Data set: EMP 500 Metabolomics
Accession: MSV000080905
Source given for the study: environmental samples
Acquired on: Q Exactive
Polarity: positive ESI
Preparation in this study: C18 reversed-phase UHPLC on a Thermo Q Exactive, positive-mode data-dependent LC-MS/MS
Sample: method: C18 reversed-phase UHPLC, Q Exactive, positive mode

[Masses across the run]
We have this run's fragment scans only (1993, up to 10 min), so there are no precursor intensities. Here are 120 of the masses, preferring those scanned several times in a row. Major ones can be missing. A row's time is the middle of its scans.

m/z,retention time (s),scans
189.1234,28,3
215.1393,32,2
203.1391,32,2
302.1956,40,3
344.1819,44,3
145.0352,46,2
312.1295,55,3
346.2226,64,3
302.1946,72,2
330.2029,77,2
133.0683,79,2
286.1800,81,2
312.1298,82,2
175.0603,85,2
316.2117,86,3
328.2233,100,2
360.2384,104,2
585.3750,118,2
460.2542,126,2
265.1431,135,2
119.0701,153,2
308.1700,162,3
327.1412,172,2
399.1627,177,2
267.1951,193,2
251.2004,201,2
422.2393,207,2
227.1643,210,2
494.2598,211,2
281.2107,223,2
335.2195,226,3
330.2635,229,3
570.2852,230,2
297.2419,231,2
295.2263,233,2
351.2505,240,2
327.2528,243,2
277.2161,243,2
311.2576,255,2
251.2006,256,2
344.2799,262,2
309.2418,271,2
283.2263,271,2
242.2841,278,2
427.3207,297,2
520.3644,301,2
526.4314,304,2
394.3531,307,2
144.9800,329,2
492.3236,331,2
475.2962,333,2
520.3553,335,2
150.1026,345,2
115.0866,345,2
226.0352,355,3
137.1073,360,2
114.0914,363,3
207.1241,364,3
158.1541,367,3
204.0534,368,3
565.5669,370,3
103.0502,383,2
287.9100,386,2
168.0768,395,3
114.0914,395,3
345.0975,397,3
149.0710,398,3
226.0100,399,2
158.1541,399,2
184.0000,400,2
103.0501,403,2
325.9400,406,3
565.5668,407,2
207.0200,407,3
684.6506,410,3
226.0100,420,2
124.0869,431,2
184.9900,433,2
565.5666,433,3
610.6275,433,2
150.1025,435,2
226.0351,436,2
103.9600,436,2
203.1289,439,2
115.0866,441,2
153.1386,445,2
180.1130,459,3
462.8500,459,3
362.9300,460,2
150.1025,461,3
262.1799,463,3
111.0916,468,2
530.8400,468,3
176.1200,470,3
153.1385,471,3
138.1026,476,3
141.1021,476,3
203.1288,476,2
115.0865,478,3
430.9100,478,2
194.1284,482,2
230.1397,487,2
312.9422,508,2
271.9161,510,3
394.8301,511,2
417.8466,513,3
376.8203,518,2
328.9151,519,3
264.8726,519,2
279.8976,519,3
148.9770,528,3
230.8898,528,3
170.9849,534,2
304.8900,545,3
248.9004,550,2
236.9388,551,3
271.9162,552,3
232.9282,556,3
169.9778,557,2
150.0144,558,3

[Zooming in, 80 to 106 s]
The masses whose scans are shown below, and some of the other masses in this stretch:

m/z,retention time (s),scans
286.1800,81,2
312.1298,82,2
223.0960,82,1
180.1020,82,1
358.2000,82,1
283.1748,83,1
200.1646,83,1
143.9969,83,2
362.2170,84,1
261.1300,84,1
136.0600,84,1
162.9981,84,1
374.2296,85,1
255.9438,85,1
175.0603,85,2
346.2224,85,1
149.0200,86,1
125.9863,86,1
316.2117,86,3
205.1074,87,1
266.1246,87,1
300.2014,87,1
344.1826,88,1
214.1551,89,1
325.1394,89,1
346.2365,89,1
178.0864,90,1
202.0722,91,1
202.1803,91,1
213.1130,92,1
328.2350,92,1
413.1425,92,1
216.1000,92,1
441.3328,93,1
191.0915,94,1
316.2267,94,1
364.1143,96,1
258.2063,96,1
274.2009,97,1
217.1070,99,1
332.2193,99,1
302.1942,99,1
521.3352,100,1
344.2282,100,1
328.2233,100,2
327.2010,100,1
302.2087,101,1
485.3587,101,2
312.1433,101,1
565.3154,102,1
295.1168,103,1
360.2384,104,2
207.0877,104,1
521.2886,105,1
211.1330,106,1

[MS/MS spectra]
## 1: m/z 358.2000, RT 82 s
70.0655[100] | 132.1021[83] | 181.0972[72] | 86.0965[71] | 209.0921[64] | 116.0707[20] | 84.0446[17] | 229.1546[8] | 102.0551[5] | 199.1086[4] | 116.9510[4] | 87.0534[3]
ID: By mass alone: 132.1021 C6H14NO2+, 116.0707 C5H10NO2+, 86.0965 C5H12N+, 84.0446 C4H6NO+, 70.0655 C4H8N+. Often a marker: 86.0965 (leucine or isoleucine immonium), 84.0446 (glutamate or glutamine fragment), 70.0655 (proline immonium); isomers are possible.

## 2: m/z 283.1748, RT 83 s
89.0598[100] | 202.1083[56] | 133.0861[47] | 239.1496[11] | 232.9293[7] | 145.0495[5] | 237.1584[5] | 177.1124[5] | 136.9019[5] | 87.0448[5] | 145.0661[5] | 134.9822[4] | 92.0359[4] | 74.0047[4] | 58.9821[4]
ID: [M+H]+ of C12H26O7; best candidate, uncertain: Hexaethylene glycol, OCCOCCOCCOCCOCCOCCO. Confidence 0.56.
Annotated peaks: 239.1496 = C10H23O6+ (loss of C2H4O); 177.1124 = C8H17O4+ (loss of C4H10O3); 145.0495 = C6H9O4+; 133.0861 = C6H13O3+ (loss of C6H14O4); 89.0598 = C4H9O2+ (loss of C8H18O5); 87.0448 = C4H7O2+
Chance of each structure for C12H26O7 [M+H]+: Hexaethylene glycol, OCCOCCOCCOCCOCCOCCO 0.56; none of these 0.44

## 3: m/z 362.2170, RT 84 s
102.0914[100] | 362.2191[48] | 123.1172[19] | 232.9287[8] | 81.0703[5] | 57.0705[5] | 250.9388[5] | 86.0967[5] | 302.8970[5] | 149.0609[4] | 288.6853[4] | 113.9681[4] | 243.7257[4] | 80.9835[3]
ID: Tentative formulas, best first: C17H32NO7+, score 0.59. If C17H32NO7+: peaks explained: 123.1172 C9H15+, 81.0703 C6H9+, 57.0705 C4H9+.

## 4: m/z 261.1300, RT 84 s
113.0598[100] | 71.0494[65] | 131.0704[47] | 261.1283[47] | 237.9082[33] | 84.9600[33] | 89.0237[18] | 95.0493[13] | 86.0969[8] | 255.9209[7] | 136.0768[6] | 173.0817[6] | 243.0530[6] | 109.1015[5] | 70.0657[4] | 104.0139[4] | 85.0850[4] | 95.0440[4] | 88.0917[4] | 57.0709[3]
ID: [M+Na]+ of C10H22O6; best candidate, uncertain: pentaethylene glycol, OCCOCCOCCOCCOCCO. Another ion of the same compound would help confirm this. Confidence 0.58.
Annotated peaks: 261.1283 = C10H22NaO6+ precursor; 173.0817 = C8H13O4+; 131.0704 = C6H11O3+; 113.0598 = C6H9O2+; 109.1015 = C8H13+; 95.0493 = C6H7O+; 89.0237 = C3H5O3+; 71.0494 = C4H7O+

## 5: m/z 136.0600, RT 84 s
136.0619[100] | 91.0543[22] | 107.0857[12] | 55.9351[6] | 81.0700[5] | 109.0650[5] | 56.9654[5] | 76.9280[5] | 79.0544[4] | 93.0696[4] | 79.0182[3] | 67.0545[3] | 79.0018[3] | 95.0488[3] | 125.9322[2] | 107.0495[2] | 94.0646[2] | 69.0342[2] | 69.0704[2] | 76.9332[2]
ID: Composition C4H10NO4+; not identified further. Possibly formed in the source.

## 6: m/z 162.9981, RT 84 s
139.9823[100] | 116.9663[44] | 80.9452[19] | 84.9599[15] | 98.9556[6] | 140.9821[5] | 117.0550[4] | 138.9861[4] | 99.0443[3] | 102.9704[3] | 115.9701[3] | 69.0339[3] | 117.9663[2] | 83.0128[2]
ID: Likely inorganic or metal-containing ion. This scan alone may not settle the call. Confidence 0.78.

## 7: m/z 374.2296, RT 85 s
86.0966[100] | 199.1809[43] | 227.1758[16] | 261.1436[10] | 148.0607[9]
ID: Tentatively Ile-Ile-Glu, CCC(C)C(N)C(=O)NC(C(=O)NC(CCC(=O)O)C(=O)O)C(C)CC or a related isomer (C17H31N3O6, [M+H]+). Confidence 0.51.
Annotated peaks: 261.1436 = C11H21N2O5+ (loss of C6H11NO); 227.1758 = C12H23N2O2+ (loss of C5H9NO4); 199.1809 = C11H23N2O+ (loss of C6H9NO5); 148.0607 = C5H10NO4+; 86.0966 = C5H12N+
Chance of each structure for C17H31N3O6 [M+H]+: Ile-Ile-Glu, CCC(C)C(N)C(=O)NC(C(=O)NC(CCC(=O)O)C(=O)O)C(C)CC 0.16; Leu-Leu-Glu, CC(C)CC(N)C(=O)NC(CC(C)C)C(=O)NC(CCC(=O)O)C(=O)O 0.10; Ile-Leu-Glu, CCC(C)C(N)C(=O)NC(CC(C)C)C(=O)NC(CCC(=O)O)C(=O)O 0.07; Leu-Ile-Glu, CCC(C)C(NC(=O)C(N)CC(C)C)C(=O)NC(CCC(=O)O)C(=O)O 0.05; none of these 0.62

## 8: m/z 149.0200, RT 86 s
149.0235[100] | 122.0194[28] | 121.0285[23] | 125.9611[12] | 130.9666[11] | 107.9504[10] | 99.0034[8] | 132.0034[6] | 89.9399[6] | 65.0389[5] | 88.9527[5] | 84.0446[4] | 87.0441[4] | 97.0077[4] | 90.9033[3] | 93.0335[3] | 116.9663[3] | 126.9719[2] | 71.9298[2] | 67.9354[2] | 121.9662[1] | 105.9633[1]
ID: Likely inorganic or metal-containing ion. Confidence 0.80.

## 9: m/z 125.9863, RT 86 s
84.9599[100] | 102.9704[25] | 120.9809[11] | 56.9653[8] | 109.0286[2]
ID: Likely calcium adduct ion: CaC3H4NO2+. Confidence 0.65.

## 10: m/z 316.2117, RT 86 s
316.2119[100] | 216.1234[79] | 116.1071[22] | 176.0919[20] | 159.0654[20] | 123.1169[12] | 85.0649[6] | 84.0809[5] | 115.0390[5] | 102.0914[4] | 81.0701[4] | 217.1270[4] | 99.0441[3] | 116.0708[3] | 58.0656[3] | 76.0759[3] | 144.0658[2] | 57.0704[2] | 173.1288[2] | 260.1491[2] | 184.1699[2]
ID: [M+H]+ of C16H29NO5; best candidate, uncertain: COC(=O)CCC(=O)OCCN1C(C)(C)CC(O)CC1(C)C. Confidence 0.67.
Annotated peaks: 316.2119 = C16H30NO5+ precursor; 216.1234 = C10H18NO4+ (loss of C6H12O); 176.0919 = C7H14NO4+ (loss of C9H16O); 159.0654 = C7H11O4+ (loss of C9H19NO); 123.1169 = C9H15+ (loss of C7H15NO5); 116.1071 = C6H14NO+; 115.0390 = C5H7O3+; 102.0914 = C5H12NO+; 99.0441 = C5H7O2+; 85.0649 = C5H9O+; 84.0809 = C5H10N+; 81.0701 = C6H9+
Chance of each structure for C16H29NO5 [M+H]+: COC(=O)CCC(=O)OCCN1C(C)(C)CC(O)CC1(C)C 0.67; C=C(CC(=O)OC)OOCCN1C(C)(C)CC(O)CC1(C)C 0.07; COC(=O)CCC(=O)OCCN1C(C)(C)CCC(O)C1(C)C 0.03; none of these 0.23

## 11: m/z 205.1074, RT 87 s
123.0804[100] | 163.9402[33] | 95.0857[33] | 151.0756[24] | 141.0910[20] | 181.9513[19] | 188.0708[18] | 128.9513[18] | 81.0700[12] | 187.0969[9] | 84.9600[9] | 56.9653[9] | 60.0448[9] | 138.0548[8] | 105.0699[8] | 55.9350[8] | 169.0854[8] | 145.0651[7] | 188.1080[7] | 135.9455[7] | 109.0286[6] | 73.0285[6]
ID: C9H17O5+; most likely C9H16O5 as [M+H]+. No structure assigned. This scan alone may not settle the call. Confidence 0.80.
Annotated peaks: 187.0969 = C9H15O4+ (loss of H2O); 169.0854 = C9H13O3+ (loss of 2 H2O); 151.0756 = C9H11O2+ (loss of 3 H2O); 141.0910 = C8H13O2+ (loss of CH2O2 + H2O); 123.0804 = C8H11O+; 109.0286 = C6H5O2+; 105.0699 = C8H9+; 95.0857 = C7H11+ (loss of C2H6O5); 81.0700 = C6H9+ (loss of C3H8O5); 73.0285 = C3H5O2+ (loss of C6H12O3)

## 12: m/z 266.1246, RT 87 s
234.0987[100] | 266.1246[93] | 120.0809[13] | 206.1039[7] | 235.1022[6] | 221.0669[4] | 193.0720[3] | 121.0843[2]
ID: Ion formula probably C11H16N5O3+. Confidence 0.58.
Annotated peaks: 266.1246 = C11H16N5O3+ precursor; 234.0987 = C10H12N5O2+ (loss of CH4O); 206.1039 = C9H12N5O+ (loss of C2H4O2); 120.0809 = C8H10N+ (loss of C3H6N4O3)

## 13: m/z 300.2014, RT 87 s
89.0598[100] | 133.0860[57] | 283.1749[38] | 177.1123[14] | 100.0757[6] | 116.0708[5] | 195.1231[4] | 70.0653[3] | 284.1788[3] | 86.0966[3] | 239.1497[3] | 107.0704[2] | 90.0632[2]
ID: Appears at about the same time as scan 2, and the two masses fit one molecule, C12H26O7, as [M+H]+ there and [M+NH4]+ here. Hexaethylene glycol, OCCOCCOCCOCCOCCOCCO; C12H26O7, [M+NH4]+. No standard was run. Confidence 0.94.
Annotated peaks: 283.1749 = C12H27O7+ (loss of NH3); 133.0860 = C6H13O3+; 89.0598 = C4H9O2+
Chance of each structure for C12H26O7 [M+NH4]+: Hexaethylene glycol, OCCOCCOCCOCCOCCOCCO 0.94; none of these 0.06

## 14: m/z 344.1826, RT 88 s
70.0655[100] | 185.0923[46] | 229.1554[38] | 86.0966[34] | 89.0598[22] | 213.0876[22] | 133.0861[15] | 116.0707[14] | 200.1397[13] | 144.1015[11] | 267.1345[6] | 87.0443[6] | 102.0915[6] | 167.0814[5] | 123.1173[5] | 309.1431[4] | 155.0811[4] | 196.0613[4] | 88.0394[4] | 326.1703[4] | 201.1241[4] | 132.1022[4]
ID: Tentatively Asp-Pro-Ile, CCC(C)C(NC(=O)C1CCCN1C(=O)C(N)CC(=O)O)C(=O)O or a related isomer (C15H25N3O6, [M+H]+). Confidence 0.52.
Annotated peaks: 309.1431 = C15H21N2O5+ (loss of H2O + NH3); 267.1345 = C13H19N2O4+ (loss of C2H7NO2); 229.1554 = C11H21N2O3+ (loss of C4H5NO3); 213.0876 = C9H13N2O4+ (loss of C6H13NO2); 200.1397 = C9H18N3O2+ (loss of C6H8O4); 196.0613 = C9H10NO4+ (loss of C6H16N2O2); 185.0923 = C8H13N2O3+ (loss of C7H13NO3); 167.0814 = C8H11N2O2+ (loss of C7H15NO4); 155.0811 = C7H11N2O2+ (loss of C8H15NO4); 144.1015 = C7H14NO2+; 133.0861 = C6H13O3+; 123.1173 = C9H15+; 116.0707 = C5H10NO2+; 102.0915 = C5H12NO+; 89.0598 = C4H9O2+; 88.0394 = C3H6NO2+; 87.0443 = C4H7O2+; 86.0966 = C5H12N+; 70.0655 = C4H8N+
Chance of each structure for C15H25N3O6 [M+H]+: Asp-Pro-Ile, CCC(C)C(NC(=O)C1CCCN1C(=O)C(N)CC(=O)O)C(=O)O 0.24; Asp-Pro-Leu, CC(C)CC(NC(=O)C1CCCN1C(=O)C(N)CC(=O)O)C(=O)O 0.16; none of these 0.60

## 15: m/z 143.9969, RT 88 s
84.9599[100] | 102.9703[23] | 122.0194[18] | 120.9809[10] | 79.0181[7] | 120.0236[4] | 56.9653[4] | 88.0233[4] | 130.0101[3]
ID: Likely inorganic or metal-containing ion. Confidence 0.80.

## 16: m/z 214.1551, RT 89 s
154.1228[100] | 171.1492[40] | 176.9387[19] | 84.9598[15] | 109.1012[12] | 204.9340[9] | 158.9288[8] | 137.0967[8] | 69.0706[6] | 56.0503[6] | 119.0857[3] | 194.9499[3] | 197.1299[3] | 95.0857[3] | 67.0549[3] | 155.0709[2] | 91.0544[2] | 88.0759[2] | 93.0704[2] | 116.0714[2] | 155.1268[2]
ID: Ion formula probably C10H20N3O2+. Confidence 0.82.
Annotated peaks: 171.1492 = C9H19N2O+ (loss of HNCO); 154.1228 = C9H16NO+ (loss of CH4N2O); 137.0967 = C9H13O+ (loss of CH7N3O); 109.1012 = C8H13+ (loss of C2H7N3O2); 69.0706 = C5H9+ (loss of C5H11N3O2); 56.0503 = C3H6N+ (loss of C7H14N2O2)
Chance of each structure for C10H19N3O2 [M+H]+: 2-[1-(aminomethyl)cyclohexyl]-N-carbamoylacetamide, NCC1(CC(=O)NC(N)=O)CCCCC1 0.12; 6-[(4S,5R)-5-methyl-2-oxoimidazolidin-4-yl]hexanamide, CC1NC(=O)NC1CCCCCC(N)=O 0.07; none of these 0.81

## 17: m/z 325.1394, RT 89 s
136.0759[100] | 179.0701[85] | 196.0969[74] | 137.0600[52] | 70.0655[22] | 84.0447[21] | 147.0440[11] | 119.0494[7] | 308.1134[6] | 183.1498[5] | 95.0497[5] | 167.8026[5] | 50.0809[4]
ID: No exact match. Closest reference: Glutamyltyrosine, NC(CCC(=O)NC(Cc1ccc(O)cc1)C(=O)O)C(=O)O ([M+H]+ 311.1238), shifted by +14.0157 (+CH2). 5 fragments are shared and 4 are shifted. That gives C15H20N2O6 ([M+H]+). Most simply one more CH2 (methylated form or homolog), position undetermined. The link is tentative.
Annotated peaks: 308.1134 = C15H18NO6+ (loss of NH3); 196.0969 = C10H14NO3+ (loss of C5H7NO3); 179.0701 = C10H11O3+ (loss of C5H10N2O3); 147.0440 = C9H7O2+ (loss of C6H14N2O4); 137.0600 = C8H9O2+ (loss of C7H12N2O4); 136.0759 = C8H10NO+ (loss of C7H11NO5); 119.0494 = C8H7O+; 95.0497 = C6H7O+; 84.0447 = C4H6NO+

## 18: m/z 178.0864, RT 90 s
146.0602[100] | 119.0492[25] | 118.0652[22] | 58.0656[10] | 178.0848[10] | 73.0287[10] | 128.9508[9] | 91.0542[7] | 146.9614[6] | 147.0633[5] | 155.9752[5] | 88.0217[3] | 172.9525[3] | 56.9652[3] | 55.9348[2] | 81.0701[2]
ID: Composition C10H12NO2+; not identified further. Confidence 0.99.
Annotated peaks: 178.0848 = C10H12NO2+ precursor; 146.0602 = C9H8NO+ (loss of CH4O); 119.0492 = C8H7O+ (loss of C2H5NO); 118.0652 = C8H8N+ (loss of C2H4O2); 91.0542 = C7H7+ (loss of C3H5NO2); 73.0287 = C3H5O2+ (loss of C7H7N); 58.0656 = C3H8N+ (loss of C7H4O2)

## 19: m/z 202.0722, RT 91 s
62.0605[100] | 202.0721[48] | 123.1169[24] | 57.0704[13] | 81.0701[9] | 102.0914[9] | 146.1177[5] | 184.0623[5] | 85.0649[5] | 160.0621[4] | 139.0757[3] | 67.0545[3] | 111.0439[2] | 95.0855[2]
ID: By mass alone: 85.0649 C5H9O+, 81.0701 C6H9+, 62.0605 C2H8NO+, 57.0704 C4H9+.

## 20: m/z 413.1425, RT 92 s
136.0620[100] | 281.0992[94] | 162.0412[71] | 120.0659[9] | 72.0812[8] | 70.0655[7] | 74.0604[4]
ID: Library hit: N6-Threonylcarbamoyladenosine; C15H20N6O8; [M+H]+; CC(O)C(NC(=O)Nc1ncnc2c1ncn2C1OC(CO)C(O)C1O)C(=O)O.
Annotated peaks: 281.0992 = C10H13N6O4+ (loss of C5H8O4); 162.0412 = C6H4N5O+; 136.0620 = C5H6N5+ protonated adenine; 120.0659 = C4H10NO3+; 74.0604 = C3H8NO+

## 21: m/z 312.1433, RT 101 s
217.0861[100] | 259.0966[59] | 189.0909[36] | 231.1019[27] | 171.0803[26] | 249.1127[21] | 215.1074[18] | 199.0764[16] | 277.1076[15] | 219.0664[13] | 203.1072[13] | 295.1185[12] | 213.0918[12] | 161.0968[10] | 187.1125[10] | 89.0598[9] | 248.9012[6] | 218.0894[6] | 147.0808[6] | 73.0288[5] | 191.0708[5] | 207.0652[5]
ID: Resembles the [M+NH4]+ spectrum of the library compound (C=C1C(=O)OC2C1CCC(C)C1(CCC(=O)O1)C2(C)O, m/z 298.1649); the precursor differs by +O -H2. (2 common, 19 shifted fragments) Likely C15H18O6, observed as [M+NH4]+. The formula is firmer than the structure.
Annotated peaks: 295.1185 = C15H19O6+ (loss of NH3); 277.1076 = C15H17O5+ (loss of H2O + NH3); 259.0966 = C15H15O4+ (loss of 2 H2O + NH3); 249.1127 = C14H17O4+ (loss of CH5NO2); 231.1019 = C14H15O3+; 217.0861 = C13H13O3+; 215.1074 = C14H15O2+; 213.0918 = C14H13O2+; 203.1072 = C13H15O2+ (loss of C2H7NO4); 199.0764 = C13H11O2+; 189.0909 = C12H13O2+ (loss of C3H9NO4); 171.0803 = C12H11O+; 161.0968 = C11H13O+ (loss of C4H9NO5); 147.0808 = C10H11O+ (loss of C5H11NO5)

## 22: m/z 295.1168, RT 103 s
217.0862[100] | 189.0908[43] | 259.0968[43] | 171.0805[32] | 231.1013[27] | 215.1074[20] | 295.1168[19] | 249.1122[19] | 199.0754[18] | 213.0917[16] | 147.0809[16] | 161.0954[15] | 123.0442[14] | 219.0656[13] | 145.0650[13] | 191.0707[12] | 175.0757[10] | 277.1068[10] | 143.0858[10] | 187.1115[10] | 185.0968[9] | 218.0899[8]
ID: Appears at about the same time as scan 21, and together they fit one molecule, C15H18O6, as [M+NH4]+ there and [M+H]+ here. That would make the ion C15H19O6+.
Annotated peaks: 295.1168 = C15H19O6+ precursor; 277.1068 = C15H17O5+ (loss of H2O); 259.0968 = C15H15O4+ (loss of 2 H2O); 249.1122 = C14H17O4+ (loss of CH2O2); 231.1013 = C14H15O3+ (loss of CH2O2 + H2O); 219.0656 = C12H11O4+ (loss of C3H8O2); 217.0862 = C13H13O3+ (loss of C2H6O3); 215.1074 = C14H15O2+ (loss of CH4O4); 213.0917 = C14H13O2+; 199.0754 = C13H11O2+; 191.0707 = C11H11O3+ (loss of C4H8O3); 189.0908 = C12H13O2+ (loss of C3H6O4); 187.1115 = C13H15O+ (loss of C2H4O5); 185.0968 = C13H13O+ (loss of C2H6O5); 175.0757 = C11H11O2+ (loss of C4H8O4); 171.0805 = C12H11O+ (loss of C3H8O5); 161.0954 = C11H13O+ (loss of C4H6O5); 147.0809 = C10H11O+ (loss of C5H8O5); 145.0650 = C10H9O+ (loss of C5H10O5); 143.0858 = C11H11+ (loss of C4H8O6); 123.0442 = C7H7O2+ (loss of C8H12O4)

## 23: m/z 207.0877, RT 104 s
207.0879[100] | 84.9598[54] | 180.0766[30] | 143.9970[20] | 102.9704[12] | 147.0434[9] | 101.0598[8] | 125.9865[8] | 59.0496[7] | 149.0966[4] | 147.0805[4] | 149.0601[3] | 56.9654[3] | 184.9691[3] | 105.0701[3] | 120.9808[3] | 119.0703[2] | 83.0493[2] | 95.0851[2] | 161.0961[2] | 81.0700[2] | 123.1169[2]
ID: Losses from the precursor: HCN to 180.0766. By mass alone: 149.0966 C10H13O+, 105.0701 C8H9+, 59.0496 C3H7O+.

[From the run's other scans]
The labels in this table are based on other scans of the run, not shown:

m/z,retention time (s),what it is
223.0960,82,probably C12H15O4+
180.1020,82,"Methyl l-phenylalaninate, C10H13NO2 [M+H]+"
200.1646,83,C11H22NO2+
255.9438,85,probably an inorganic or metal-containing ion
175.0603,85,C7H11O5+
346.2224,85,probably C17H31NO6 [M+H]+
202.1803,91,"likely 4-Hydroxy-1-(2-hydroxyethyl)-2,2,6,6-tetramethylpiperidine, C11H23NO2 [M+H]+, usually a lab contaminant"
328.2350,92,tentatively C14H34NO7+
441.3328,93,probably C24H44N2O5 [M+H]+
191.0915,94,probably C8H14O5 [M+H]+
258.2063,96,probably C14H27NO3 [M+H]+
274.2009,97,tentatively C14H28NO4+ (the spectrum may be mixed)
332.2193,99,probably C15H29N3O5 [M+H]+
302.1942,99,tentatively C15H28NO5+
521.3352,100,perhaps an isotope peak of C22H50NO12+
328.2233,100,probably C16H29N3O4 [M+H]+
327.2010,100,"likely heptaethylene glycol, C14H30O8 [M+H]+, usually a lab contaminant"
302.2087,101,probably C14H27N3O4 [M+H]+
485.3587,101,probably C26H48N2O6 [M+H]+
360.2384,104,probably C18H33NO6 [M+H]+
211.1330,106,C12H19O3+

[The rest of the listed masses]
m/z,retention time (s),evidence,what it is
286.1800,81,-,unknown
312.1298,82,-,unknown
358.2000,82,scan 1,unknown
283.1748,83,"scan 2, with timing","probably [M+H]+ of the molecule that gives 300.2014 (Hexaethylene glycol), usually a lab contaminant"
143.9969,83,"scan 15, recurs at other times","probably an inorganic or metal-containing ion (perhaps background, or a peak's tail)"
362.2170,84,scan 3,unknown
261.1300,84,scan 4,"tentatively pentaethylene glycol, C10H22O6 [M+Na]+, usually a lab contaminant"
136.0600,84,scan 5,probably C4H10NO4+
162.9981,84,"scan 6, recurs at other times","probably an inorganic or metal-containing ion (perhaps background, or a peak's tail)"
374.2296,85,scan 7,"tentatively Ile-Ile-Glu or an isomer, C17H31N3O6 [M+H]+"
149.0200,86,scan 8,probably an inorganic or metal-containing ion
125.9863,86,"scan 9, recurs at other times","probably a calcium adduct ion (perhaps background, or a peak's tail)"
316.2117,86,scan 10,"tentatively COC(=O)CCC(=O)OCCN1C(C)(C)CC(O)CC1(C)C, C16H29NO5 [M+H]+, usually a lab contaminant"
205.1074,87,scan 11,probably C9H16O5 [M+H]+
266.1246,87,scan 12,tentatively C11H16N5O3+
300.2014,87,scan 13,"Hexaethylene glycol, C12H26O7 [M+NH4]+, usually a lab contaminant"
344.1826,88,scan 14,"tentatively Asp-Pro-Ile or an isomer, C15H25N3O6 [M+H]+"
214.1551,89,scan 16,tentatively C10H20N3O2+
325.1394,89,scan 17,probably C15H20N2O6 [M+H]+
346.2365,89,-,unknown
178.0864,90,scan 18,C10H12NO2+
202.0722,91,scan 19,unknown
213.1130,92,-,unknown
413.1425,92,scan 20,"putatively N6-Threonylcarbamoyladenosine, C15H20N6O8 [M+H]+"
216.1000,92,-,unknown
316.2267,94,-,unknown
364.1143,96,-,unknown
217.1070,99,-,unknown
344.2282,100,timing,"probably [M+NH4]+ of the molecule that gives 327.2010 (likely heptaethylene glycol), usually a lab contaminant"
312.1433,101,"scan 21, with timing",probably [M+NH4]+ of the molecule that gives 295.1168 (C15H18O6)
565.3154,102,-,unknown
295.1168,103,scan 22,probably C15H18O6 [M+H]+
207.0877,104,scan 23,unknown
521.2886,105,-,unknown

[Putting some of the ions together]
- At 87 s, 2 masses probably come from one molecule, Hexaethylene glycol (C12H26O7), usually a lab contaminant: 300.2014 [M+NH4]+ and 283.1748 [M+H]+.
- At 100 s, 2 masses probably come from one molecule, likely heptaethylene glycol (C14H30O8), usually a lab contaminant: 327.2010 [M+H]+ and 344.2282 [M+NH4]+.
- At 103 s, 2 masses probably come from one molecule, C15H18O6: 295.1168 [M+H]+ and 312.1433 [M+NH4]+.